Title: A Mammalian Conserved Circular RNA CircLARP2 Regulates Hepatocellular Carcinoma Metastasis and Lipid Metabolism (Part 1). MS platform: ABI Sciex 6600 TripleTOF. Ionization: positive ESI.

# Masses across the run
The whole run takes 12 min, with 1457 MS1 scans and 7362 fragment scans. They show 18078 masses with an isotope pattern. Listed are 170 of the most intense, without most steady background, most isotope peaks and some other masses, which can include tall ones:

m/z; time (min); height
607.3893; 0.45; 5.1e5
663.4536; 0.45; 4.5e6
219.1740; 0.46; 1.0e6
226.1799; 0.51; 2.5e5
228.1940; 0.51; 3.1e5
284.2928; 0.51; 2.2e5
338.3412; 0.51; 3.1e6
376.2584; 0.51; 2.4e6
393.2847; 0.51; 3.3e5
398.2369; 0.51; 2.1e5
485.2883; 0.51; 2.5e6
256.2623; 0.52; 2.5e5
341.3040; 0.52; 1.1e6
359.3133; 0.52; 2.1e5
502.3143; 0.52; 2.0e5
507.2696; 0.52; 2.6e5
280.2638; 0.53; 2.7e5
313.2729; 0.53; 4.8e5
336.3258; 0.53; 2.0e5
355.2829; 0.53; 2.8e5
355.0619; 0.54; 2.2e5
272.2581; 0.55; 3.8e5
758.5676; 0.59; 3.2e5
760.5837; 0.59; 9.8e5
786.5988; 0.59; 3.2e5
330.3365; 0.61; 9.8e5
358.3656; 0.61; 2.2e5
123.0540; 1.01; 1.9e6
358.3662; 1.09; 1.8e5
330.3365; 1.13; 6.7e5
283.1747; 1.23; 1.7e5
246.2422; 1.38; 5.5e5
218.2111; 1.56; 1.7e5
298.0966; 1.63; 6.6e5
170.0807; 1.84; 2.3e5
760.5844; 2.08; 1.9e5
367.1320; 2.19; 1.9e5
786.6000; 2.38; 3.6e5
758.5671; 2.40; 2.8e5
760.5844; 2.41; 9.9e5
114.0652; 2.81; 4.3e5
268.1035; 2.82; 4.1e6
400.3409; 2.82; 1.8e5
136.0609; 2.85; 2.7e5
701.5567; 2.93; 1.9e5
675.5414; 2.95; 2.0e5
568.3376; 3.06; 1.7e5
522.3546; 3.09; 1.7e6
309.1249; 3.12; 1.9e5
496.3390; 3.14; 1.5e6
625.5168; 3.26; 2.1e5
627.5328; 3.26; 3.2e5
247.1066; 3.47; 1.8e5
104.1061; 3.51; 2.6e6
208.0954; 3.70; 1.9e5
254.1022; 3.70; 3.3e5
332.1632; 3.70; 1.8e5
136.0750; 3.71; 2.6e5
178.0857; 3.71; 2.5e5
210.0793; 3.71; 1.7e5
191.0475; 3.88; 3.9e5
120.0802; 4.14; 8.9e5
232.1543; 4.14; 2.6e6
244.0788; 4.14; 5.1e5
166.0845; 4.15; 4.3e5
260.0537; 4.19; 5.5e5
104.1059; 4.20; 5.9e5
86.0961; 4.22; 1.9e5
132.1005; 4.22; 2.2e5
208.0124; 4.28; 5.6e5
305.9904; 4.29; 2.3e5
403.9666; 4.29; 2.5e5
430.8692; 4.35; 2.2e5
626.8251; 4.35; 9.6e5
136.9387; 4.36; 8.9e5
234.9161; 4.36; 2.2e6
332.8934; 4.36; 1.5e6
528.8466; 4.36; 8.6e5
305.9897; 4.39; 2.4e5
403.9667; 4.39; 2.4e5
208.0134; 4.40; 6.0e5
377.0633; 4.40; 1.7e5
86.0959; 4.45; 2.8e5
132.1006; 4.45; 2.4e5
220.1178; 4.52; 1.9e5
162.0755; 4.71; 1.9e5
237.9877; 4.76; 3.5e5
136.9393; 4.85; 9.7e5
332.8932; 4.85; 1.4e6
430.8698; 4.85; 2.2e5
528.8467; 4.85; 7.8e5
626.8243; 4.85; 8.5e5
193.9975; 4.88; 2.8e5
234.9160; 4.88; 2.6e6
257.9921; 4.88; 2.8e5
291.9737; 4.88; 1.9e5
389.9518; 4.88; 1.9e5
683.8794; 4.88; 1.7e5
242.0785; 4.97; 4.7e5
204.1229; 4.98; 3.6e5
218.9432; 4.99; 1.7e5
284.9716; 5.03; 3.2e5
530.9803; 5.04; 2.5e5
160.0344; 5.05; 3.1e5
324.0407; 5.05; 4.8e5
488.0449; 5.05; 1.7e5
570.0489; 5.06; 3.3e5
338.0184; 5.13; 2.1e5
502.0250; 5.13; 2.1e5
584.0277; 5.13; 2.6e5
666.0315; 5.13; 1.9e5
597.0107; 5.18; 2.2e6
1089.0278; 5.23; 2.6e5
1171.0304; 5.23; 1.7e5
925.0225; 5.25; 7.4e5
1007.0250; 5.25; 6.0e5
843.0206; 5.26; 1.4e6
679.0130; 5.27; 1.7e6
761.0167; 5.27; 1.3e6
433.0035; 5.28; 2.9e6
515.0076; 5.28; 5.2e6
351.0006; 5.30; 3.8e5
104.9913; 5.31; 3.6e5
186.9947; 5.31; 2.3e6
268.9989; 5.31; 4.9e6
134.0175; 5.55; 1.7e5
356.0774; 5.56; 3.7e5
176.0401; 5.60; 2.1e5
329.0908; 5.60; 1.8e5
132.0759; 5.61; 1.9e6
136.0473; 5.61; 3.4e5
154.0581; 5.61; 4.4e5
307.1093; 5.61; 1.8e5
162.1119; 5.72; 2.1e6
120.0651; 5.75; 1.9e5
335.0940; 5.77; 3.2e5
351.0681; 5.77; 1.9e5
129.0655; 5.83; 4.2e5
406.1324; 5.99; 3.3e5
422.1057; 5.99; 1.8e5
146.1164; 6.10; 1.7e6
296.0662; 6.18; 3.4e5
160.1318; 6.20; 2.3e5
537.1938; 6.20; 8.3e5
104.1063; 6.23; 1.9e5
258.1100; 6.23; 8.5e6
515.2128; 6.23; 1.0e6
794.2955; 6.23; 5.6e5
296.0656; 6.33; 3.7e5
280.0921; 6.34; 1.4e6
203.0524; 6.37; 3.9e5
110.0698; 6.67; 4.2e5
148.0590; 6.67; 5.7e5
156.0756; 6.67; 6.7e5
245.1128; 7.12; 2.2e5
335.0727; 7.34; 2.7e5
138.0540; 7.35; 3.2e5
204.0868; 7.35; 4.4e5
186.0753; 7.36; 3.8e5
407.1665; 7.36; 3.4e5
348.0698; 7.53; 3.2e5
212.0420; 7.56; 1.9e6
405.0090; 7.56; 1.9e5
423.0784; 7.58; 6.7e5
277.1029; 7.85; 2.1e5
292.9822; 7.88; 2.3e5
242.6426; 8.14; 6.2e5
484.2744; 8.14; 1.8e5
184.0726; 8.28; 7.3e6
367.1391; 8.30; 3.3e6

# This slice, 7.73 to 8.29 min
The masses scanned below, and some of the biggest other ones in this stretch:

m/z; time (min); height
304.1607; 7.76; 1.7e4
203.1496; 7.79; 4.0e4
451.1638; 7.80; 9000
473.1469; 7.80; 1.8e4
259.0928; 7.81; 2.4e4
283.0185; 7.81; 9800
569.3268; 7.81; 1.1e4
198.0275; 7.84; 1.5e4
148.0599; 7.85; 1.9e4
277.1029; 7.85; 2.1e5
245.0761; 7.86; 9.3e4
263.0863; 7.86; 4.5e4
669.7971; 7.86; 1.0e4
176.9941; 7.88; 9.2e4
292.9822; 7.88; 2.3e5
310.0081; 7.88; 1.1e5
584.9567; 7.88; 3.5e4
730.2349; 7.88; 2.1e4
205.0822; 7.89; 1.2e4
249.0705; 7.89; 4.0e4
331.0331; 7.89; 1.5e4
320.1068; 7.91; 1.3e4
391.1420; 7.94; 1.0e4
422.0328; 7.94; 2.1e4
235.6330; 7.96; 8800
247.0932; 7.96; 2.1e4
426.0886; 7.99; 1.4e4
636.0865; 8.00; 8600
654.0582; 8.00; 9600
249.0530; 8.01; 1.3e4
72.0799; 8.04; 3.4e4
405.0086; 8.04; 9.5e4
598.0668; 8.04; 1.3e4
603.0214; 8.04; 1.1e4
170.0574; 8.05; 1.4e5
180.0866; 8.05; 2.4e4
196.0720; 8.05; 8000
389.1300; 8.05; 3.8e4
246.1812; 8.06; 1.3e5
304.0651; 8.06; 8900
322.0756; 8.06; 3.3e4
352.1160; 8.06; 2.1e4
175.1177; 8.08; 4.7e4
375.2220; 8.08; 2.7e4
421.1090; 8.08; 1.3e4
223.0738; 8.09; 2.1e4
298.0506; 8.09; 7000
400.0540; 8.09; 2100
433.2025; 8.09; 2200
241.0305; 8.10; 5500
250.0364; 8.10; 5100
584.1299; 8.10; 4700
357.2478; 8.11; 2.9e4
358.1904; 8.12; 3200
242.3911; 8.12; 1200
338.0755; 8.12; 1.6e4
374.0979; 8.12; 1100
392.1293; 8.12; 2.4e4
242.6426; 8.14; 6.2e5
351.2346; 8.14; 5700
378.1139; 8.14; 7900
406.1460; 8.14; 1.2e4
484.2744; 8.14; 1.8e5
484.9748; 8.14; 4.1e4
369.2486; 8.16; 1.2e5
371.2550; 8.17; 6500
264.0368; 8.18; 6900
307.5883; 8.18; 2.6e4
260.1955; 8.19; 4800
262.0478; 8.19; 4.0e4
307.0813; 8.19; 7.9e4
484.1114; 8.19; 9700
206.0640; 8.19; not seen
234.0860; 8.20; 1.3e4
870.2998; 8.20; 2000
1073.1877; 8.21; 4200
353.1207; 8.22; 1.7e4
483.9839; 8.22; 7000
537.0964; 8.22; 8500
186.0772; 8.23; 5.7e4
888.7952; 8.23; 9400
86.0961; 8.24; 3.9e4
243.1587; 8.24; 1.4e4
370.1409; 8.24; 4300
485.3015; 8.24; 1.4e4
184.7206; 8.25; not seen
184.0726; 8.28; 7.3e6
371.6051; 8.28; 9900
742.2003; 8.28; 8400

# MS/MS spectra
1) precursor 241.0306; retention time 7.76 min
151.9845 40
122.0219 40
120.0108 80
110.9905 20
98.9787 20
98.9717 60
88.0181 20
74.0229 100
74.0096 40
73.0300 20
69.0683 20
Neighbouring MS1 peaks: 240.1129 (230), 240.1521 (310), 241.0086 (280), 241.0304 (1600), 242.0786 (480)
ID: Likely Cystine, NC(CSSCC(N)C(=O)O)C(=O)O (C6H12N2O4S2, [M+H]+). Likely class: Carboxylic acids and derivatives.
Possible structures for C6H12N2O4S2 [M+H]+ (probability): Cystine, NC(CSSCC(N)C(=O)O)C(=O)O (0.79) | not listed (0.21)
Assigned peaks: 69.0683 C5H9+ | 74.0229 C2H4NO2+ | 110.9905 C5H3OS+ | 120.0108 C3H6NO2S+ | 151.9845 C3H6NO2S2+ (loss of C3H7NO2)

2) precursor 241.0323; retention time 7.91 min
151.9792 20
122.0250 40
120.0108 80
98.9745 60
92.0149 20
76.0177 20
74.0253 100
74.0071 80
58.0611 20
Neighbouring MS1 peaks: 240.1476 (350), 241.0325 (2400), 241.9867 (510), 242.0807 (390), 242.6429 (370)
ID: Neutral formula C6H12N2O4S2 ([M+H]+); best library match Cystine, SMILES NC(CSSCC(N)C(=O)O)C(=O)O. Class: Carboxylic acids and derivatives.
Assigned peaks: 74.0071 C2H4NS+ | 92.0149 C2H6NOS+ | 120.0108 C3H6NO2S+ | 122.0250 C6H4NO2+

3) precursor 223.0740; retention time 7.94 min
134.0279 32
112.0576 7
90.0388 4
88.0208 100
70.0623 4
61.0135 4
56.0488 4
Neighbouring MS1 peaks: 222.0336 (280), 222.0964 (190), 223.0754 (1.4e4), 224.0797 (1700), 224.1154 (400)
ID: Likely Cystathionine, NC(CCSCC(N)C(=O)O)C(=O)O (C7H14N2O4S, [M+H]+). Likely class: Carboxylic acids and derivatives.
Possible structures for C7H14N2O4S [M+H]+ (probability): Cystathionine, NC(CCSCC(N)C(=O)O)C(=O)O (0.89) | not listed (0.11)
Assigned peaks: 88.0208 C3H6NS+ | 134.0279 C4H8NO2S+ (loss of C3H7NO2)

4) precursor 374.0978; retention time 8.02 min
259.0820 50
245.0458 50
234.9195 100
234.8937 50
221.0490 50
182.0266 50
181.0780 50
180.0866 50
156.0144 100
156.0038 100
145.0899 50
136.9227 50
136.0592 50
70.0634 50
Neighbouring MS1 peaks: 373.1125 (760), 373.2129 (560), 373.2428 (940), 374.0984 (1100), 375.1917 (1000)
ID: Ion C12H21N3NaO7S+, likely [M+Na]+ of C12H21N3O7S; structure open. Likely class: Carboxylic acids and derivatives. Another ion of the same compound would help confirm this.
Assigned peaks: 136.0592 C4H10NO4+ | 156.0144 C2H6NO7+ | 180.0866 C6H14NO5+ | 182.0266 C8H8NO2S+ | 221.0490 C8H13O5S+

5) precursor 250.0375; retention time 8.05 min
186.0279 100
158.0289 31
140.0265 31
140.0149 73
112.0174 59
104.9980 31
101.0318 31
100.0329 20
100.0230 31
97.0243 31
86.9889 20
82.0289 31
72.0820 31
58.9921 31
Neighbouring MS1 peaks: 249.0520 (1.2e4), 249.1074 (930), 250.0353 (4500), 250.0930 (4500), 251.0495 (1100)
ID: Ion formula C8H12NO6S+; adduct and structure open. A better scan would help confirm this. The spectrum may be mixed.

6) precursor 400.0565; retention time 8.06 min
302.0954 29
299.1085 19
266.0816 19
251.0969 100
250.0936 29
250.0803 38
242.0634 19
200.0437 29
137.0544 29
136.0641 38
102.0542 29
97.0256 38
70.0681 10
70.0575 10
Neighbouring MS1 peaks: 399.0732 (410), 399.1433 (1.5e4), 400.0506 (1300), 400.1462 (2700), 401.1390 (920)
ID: Precursor ion composition C16H13F3N3O4S+; no structure assigned.
Assigned peaks: 97.0256 C3H4F3+ | 102.0542 C4H8NO2+ | 251.0969 C13H13F2N2O+ | 266.0816 C13H13FNO4+ | 302.0954 C15H13FN3O3+ (loss of CF2OS)

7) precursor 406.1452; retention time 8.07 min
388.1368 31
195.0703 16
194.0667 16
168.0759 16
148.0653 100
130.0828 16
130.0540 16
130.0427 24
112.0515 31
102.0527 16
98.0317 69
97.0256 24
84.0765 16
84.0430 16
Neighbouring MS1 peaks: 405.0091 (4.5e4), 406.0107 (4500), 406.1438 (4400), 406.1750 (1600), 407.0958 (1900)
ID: Ion formula probably C15H24N3O10+. The spectrum may be mixed.
Possible structures for C15H23N3O10 [M+H]+ (probability): H-Glu-Glu-Glu-OH, NC(CCC(=O)O)C(=O)NC(CCC(=O)O)C(=O)NC(CCC(=O)O)C(=O)O (0.32) | H-gamma-Glu-gamma-Glu-Glu-OH, NC(CCC(=O)NC(CCC(=O)NC(CCC(=O)O)C(=O)O)C(=O)O)C(=O)O (0.06) | not listed (0.62)
Assigned peaks: 84.0430 C4H6NO+ | 112.0515 C4H6N3O+ | 168.0759 C7H10N3O2+ | 194.0667 C6H12NO6+ | 388.1368 C15H22N3O9+ (loss of H2O)

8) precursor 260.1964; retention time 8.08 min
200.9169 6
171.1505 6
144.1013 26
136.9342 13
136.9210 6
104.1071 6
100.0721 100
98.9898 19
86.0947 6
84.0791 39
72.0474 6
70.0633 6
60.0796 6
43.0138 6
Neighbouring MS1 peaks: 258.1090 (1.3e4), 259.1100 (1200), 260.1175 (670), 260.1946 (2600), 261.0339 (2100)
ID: By mass alone: 171.1505 C9H19N2O+, 104.1071 C5H14NO+, 84.0791 C5H10N+, 60.0796 C3H10N+. Commonly read as 84.0791 (lysine or pipecolate immonium), though other structures fit. No confident formula. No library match.

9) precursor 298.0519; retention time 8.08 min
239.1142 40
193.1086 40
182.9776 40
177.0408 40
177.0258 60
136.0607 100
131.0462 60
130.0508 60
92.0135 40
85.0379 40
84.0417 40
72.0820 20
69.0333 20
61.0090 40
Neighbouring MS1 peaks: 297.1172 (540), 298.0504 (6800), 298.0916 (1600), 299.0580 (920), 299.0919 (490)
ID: Likely Cystinylglycine, NC(CSSCC(N)C(=O)NCC(=O)O)C(=O)O or a close isomer (C8H15N3O5S2, [M+H]+). A better scan would help confirm this.
Assigned peaks: 61.0090 C2H5S+ | 69.0333 C4H5O+ | 72.0820 C4H10N+ | 130.0508 C5H8NO3+ | 131.0462 C4H7N2O3+ | 136.0607 C4H10NO4+ | 177.0408 C7H13OS2+ | 182.9776 C4H7O4S2+

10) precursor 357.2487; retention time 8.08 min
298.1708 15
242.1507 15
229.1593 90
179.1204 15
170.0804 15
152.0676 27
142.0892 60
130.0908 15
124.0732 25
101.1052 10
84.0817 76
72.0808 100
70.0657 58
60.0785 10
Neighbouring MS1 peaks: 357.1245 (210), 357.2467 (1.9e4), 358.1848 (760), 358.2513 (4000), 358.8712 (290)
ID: Formula candidates: C17H33N4O4+, score 0.57. The first would be C17H32N4O4 as [M+H]+. Under C17H33N4O4+: assigned ions: 242.1507 C11H20N3O3+, 170.0804 C8H12NO3+, 152.0676 C3H10N3O4+, 84.0817 C5H10N+, 72.0808 C4H10N+, 70.0657 C4H8N+. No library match.

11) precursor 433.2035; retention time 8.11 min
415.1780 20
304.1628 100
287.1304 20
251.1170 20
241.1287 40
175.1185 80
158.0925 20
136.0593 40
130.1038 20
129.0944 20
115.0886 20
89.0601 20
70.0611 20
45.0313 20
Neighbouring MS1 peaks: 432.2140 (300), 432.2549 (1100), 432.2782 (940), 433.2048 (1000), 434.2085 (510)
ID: Precursor loses C5H7NO3 to 304.1628. By mass alone: 89.0601 C4H9O2+. Commonly read as 89.0601 (polyethylene glycol unit), though other structures fit. No confident formula. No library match.

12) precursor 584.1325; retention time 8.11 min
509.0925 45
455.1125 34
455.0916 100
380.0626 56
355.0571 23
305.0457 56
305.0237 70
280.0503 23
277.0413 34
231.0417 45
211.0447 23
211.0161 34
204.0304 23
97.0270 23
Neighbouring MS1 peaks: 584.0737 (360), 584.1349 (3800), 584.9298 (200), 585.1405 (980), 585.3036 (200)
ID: Precursor loses C5H7NO3 to 455.0916. No confident formula. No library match.

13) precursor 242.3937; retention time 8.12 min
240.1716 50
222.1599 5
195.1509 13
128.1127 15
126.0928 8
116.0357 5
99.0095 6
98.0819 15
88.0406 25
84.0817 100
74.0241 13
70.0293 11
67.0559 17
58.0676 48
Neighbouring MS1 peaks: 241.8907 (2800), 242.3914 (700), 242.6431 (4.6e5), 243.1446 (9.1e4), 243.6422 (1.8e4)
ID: No confident formula. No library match. The spectrum may be mixed.

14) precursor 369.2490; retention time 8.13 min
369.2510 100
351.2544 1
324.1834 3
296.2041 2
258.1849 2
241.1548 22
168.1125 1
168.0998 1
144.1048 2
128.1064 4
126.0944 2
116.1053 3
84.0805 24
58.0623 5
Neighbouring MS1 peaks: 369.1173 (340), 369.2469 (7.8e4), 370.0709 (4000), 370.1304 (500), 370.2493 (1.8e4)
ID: Ion formula probably C18H33N4O4+.
Assigned peaks: 84.0805 C5H10N+ | 128.1064 C7H14NO+ | 168.1125 C8H14N3O+ | 241.1548 C12H21N2O3+ | 258.1849 C17H24NO+ | 369.2510 C18H33N4O4+ precursor

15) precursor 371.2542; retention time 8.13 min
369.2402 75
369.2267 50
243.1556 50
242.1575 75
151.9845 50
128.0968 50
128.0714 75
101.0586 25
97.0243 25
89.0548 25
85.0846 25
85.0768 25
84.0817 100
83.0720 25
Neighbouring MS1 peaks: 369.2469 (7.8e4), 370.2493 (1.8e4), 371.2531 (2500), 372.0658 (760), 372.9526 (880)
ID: By mass alone: 85.0768 C4H9N2+, 84.0817 C5H10N+. Commonly read as 84.0817 (lysine or pipecolate immonium), though other structures fit. No confident formula. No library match.

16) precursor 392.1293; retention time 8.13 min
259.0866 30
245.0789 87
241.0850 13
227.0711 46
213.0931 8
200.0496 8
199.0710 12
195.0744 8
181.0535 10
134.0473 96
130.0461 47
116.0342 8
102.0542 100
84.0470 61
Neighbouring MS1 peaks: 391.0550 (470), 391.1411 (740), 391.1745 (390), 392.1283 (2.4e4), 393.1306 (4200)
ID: By mass alone: 116.0342 C4H6NO3+, 102.0542 C4H8NO2+. No confident formula. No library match.

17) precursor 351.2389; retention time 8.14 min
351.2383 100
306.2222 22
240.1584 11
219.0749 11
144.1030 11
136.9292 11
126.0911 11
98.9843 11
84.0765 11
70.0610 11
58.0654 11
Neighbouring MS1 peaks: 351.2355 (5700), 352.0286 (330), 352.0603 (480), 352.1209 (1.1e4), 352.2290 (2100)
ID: Ion formula probably C18H31N4O3+. Another ion of the same compound would help confirm this.

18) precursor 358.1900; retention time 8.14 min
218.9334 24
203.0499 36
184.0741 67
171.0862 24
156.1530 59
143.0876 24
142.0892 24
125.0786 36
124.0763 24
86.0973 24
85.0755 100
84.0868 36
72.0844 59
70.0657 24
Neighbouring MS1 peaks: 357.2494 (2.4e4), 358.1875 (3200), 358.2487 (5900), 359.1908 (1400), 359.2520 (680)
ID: By mass alone: 86.0973 C5H12N+, 85.0755 C4H9N2+, 70.0657 C4H8N+. Commonly read as 70.0657 (proline immonium), though other structures fit. No confident formula. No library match. The spectrum may be mixed.

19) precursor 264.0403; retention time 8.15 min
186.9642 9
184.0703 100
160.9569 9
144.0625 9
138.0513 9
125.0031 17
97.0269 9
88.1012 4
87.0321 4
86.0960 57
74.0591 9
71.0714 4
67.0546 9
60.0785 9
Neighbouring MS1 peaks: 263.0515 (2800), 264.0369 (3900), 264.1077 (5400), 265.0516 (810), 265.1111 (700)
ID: Ion formula probably C5H16NO7P2+. Much of the strong signal is not assigned to this ion.

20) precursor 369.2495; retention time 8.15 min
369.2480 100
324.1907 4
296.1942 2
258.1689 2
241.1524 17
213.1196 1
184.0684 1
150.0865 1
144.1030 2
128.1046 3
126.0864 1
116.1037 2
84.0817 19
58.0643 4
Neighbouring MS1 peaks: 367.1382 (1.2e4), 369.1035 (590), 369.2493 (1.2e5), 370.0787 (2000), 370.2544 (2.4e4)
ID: Ion formula probably C18H33N4O4+.
Assigned peaks: 58.0643 C3H8N+ | 84.0817 C5H10N+ | 144.1030 C7H14NO2+ | 150.0865 C4H12N3O3+ | 241.1524 C12H21N2O3+ | 258.1689 C13H24NO4+ | 296.1942 C15H26N3O3+ (loss of C3H7NO) | 324.1907 C16H26N3O4+ (loss of C2H7N) | 369.2480 C18H33N4O4+ precursor

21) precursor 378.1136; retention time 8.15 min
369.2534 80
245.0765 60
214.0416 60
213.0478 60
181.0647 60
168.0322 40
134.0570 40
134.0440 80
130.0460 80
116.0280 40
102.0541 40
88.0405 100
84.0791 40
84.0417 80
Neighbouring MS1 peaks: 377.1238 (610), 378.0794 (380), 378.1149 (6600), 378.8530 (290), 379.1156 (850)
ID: Ion formula probably C13H20N3O10+.
Possible structures for C13H19N3O10 [M+H]+ (probability): Glu-Asp-Asp, NC(CCC(=O)O)C(=O)NC(CC(=O)O)C(=O)NC(CC(=O)O)C(=O)O (0.22) | Asp-Asp-Glu, NC(CC(=O)O)C(=O)NC(CC(=O)O)C(=O)NC(CCC(=O)O)C(=O)O (0.07) | Asp-Glu-Asp, NC(CC(=O)O)C(=O)NC(CCC(=O)O)C(=O)NC(CC(=O)O)C(=O)O (0.06) | not listed (0.65)
Assigned peaks: 84.0791 C5H10N+ | 88.0405 C3H6NO2+ | 102.0541 C4H8NO2+ | 134.0440 C4H8NO4+ | 245.0765 C9H13N2O6+

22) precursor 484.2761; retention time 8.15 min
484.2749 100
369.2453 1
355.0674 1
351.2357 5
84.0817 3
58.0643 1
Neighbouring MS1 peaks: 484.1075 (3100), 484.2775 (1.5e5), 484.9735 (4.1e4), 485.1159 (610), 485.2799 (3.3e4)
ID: By mass alone: 84.0817 C5H10N+, 58.0643 C3H8N+. Commonly read as 84.0817 (lysine or pipecolate immonium), though other structures fit. Formula candidates: C21H42NO11+, score 0.34. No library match.

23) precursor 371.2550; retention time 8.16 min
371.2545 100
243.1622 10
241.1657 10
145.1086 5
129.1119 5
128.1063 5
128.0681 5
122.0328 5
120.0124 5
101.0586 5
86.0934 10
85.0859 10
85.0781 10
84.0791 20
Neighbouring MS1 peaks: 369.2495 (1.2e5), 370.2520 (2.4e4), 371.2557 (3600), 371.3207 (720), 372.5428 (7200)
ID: Ion formula probably C18H33N4O4+. The selected precursor is its M+2 isotope peak.

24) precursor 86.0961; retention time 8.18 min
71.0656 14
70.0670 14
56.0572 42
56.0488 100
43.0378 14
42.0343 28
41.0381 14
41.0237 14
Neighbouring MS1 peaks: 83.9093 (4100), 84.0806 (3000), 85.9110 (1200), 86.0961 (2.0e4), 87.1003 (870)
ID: Ion formula C5H12N+; adduct and structure open. May be an in-source fragment.
Assigned peaks: 41.0381 C3H5+ (loss of C2H7N) | 42.0343 C2H4N+ (loss of C3H8) | 56.0488 C3H6N+ (loss of C2H6)

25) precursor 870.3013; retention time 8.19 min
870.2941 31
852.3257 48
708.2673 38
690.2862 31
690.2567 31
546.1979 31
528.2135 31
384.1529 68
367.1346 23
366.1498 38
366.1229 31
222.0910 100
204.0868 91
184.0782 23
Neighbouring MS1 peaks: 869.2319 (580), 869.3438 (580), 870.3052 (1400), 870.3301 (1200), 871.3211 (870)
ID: Ion C32H56NO26+, likely [M+H]+ of C32H55NO26; structure open. A better scan would help confirm this.
Assigned peaks: 204.0868 C8H14NO5+ | 222.0910 C15H12NO+ | 366.1229 C10H24NO13+ | 366.1498 C25H20NO2+ | 367.1346 C25H19O3+ | 384.1529 C14H26NO11+ | 528.2135 C17H38NO17+ | 546.1979 C20H36NO16+ | 690.2567 C30H44NO17+ | 690.2862 C27H48NO19+ | 708.2673 C30H46NO18+

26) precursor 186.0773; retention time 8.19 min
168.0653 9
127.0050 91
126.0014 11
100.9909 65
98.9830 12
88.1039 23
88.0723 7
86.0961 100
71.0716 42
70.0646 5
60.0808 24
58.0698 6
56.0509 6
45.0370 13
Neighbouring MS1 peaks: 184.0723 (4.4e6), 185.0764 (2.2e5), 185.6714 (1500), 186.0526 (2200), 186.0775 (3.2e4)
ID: Precursor loses C3H9N to 127.0050. By mass alone: 70.0646 C4H8N+, 60.0808 C3H10N+, 56.0509 C3H6N+. No confident formula. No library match.

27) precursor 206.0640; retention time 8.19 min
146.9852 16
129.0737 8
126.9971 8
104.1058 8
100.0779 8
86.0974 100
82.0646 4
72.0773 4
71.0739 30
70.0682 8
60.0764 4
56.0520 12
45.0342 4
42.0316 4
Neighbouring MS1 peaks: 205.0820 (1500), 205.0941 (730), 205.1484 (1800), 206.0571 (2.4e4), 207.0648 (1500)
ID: Formula candidates: C11H12NOS+, score 0.33; C7H12NO6+, score 0.09. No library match.

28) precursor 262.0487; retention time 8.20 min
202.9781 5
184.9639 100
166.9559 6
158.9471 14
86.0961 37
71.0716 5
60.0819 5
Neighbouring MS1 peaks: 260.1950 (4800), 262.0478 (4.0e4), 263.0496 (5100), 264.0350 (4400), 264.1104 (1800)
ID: Formula candidates: C9H13NO6P+, score 0.63. The first would be C9H12NO6P as [M+H]+. Under C9H13NO6P+: fragments: 158.9471 C4O5P+, 60.0819 C3H10N+. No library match.

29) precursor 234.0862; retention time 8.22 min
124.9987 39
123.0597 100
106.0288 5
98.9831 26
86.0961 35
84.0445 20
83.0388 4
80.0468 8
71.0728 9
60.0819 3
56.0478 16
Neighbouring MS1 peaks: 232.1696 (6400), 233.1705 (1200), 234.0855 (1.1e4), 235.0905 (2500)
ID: By mass alone: 86.0961 C5H12N+, 84.0445 C4H6NO+. Commonly read as 86.0961 (leucine or isoleucine immonium), 84.0445 (glutamate or glutamine fragment), though other structures fit. No confident formula. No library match.

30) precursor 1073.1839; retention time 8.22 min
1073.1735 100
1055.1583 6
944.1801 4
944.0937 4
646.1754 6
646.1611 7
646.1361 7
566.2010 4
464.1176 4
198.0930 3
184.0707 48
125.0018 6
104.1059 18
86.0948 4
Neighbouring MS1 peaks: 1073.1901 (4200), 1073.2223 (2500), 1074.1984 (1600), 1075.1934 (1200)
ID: By mass alone: 104.1059 C5H14NO+, 86.0948 C5H12N+. Commonly read as 104.1059 (choline), though other structures fit. No confident formula. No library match.

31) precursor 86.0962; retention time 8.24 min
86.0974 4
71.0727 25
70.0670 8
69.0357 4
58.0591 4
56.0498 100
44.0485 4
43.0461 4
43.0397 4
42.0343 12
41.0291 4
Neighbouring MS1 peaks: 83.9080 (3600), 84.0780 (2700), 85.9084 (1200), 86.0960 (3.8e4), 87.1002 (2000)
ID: Ion formula C5H12N+; adduct and structure open. May be an in-source fragment.
Assigned peaks: 42.0343 C2H4N+ (loss of C3H8) | 44.0485 C2H6N+ (loss of C3H6) | 56.0498 C3H6N+ (loss of C2H6) | 86.0974 C5H12N+ precursor

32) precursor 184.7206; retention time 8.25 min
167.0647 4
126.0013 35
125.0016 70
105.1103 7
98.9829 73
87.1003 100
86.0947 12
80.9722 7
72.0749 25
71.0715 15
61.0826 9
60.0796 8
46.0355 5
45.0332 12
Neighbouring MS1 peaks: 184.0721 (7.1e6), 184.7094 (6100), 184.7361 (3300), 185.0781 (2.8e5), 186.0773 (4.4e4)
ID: No confident formula. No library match.

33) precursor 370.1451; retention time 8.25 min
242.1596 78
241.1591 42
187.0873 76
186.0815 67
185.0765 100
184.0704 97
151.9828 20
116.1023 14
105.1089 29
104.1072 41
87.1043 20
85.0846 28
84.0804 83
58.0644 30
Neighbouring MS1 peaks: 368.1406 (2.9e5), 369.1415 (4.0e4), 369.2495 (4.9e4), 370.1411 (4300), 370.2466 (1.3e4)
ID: By mass alone: 104.1072 C5H14NO+, 84.0804 C5H10N+, 58.0644 C3H8N+. Commonly read as 104.1072 (choline), 84.0804 (lysine or pipecolate immonium), though other structures fit. No confident formula. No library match.

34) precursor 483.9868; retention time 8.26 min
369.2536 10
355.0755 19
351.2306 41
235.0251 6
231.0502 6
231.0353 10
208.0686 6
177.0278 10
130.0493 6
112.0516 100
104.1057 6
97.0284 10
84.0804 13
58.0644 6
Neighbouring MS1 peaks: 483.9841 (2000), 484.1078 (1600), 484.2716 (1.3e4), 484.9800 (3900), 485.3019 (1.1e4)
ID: By mass alone: 104.1057 C5H14NO+, 84.0804 C5H10N+, 58.0644 C3H8N+. No confident formula. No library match. The spectrum may be mixed.

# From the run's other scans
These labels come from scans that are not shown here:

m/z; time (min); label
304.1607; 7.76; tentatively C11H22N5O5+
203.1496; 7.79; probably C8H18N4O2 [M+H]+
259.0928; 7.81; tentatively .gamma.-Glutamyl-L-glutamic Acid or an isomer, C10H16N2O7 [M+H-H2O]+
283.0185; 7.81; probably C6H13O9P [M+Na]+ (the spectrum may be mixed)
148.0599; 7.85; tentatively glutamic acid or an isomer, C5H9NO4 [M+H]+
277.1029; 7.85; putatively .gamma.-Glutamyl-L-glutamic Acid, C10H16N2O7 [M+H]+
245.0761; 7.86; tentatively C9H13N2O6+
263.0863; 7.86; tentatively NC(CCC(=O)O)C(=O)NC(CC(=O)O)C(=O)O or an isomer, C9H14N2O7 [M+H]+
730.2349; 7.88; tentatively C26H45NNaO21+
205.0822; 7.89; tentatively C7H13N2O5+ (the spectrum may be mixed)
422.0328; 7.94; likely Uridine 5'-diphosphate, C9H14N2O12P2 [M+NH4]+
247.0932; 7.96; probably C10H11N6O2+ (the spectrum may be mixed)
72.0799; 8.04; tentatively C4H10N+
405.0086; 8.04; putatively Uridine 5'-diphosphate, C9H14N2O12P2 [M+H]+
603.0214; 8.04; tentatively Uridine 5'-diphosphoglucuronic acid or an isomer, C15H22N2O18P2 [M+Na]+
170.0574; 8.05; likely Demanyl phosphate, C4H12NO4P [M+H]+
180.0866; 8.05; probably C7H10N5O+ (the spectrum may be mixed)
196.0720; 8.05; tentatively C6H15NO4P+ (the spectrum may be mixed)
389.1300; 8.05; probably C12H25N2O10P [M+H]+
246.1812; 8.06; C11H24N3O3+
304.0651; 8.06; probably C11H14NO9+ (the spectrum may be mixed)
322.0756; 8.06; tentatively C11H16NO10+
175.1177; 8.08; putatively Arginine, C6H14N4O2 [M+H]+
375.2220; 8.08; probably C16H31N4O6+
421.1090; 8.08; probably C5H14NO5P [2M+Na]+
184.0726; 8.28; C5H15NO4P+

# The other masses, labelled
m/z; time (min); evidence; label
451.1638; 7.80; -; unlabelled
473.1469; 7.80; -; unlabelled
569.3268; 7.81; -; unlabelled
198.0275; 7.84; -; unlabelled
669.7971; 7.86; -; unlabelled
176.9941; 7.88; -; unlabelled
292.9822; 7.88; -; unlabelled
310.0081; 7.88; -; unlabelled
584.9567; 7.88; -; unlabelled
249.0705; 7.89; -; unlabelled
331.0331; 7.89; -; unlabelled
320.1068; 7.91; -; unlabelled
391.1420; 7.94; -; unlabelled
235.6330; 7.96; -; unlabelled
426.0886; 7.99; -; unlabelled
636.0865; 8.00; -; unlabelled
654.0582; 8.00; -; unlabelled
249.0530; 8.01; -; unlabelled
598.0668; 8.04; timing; probably [M+NH4]+ of the molecule that gives 603.0214 (tentatively Uridine 5'-diphosphoglucuronic acid or an isomer)
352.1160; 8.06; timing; probably [M+H]+ of the molecule that gives 374.0979 (C12H21N3O7S)
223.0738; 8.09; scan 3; likely Cystathionine, C7H14N2O4S [M+H]+
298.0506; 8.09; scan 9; likely Cystinylglycine or an isomer, C8H15N3O5S2 [M+H]+
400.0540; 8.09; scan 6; C16H13F3N3O4S+
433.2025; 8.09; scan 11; unlabelled
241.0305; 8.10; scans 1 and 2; likely Cystine, C6H12N2O4S2 [M+H]+
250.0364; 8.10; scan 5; probably C8H12NO6S+ (the spectrum may be mixed)
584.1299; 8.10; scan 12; unlabelled
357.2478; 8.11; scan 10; unlabelled
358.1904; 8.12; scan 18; unlabelled
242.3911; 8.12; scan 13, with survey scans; probably an isotope peak of 241.8913
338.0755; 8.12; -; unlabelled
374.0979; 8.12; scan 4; probably C12H21N3O7S [M+Na]+
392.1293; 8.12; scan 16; unlabelled
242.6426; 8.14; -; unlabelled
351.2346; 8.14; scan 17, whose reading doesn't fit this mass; unlabelled
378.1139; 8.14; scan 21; tentatively C13H20N3O10+
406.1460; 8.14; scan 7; tentatively C15H24N3O10+ (the spectrum may be mixed)
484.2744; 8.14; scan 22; unlabelled
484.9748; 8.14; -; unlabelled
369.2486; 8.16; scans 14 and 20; tentatively C18H33N4O4+
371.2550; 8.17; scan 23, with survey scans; probably an isotope peak of 369.2486
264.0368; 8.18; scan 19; tentatively C5H16NO7P2+ (the spectrum may be mixed)
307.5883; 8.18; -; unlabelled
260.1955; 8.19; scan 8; unlabelled
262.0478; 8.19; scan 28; unlabelled
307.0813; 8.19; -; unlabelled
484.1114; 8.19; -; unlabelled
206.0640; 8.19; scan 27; unlabelled
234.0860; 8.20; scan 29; unlabelled
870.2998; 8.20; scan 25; probably C32H55NO26 [M+H]+
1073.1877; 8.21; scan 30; unlabelled
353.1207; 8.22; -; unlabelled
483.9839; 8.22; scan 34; unlabelled
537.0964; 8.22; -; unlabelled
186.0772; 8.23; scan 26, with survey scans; probably an isotope peak of 184.0726
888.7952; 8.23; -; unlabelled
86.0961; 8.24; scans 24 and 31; C5H12N+
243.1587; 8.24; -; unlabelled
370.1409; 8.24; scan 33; unlabelled
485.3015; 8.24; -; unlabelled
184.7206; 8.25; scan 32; unlabelled
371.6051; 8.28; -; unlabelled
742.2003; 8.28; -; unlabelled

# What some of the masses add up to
- At 8.04 min, 2 masses probably come from one molecule, tentatively Uridine 5'-diphosphoglucuronic acid or an isomer (C15H22N2O18P2): 603.0214 [M+Na]+ and 598.0668 [M+NH4]+.
- At 8.12 min, 2 masses probably come from one molecule, C12H21N3O7S: 374.0979 [M+Na]+ and 352.1160 [M+H]+.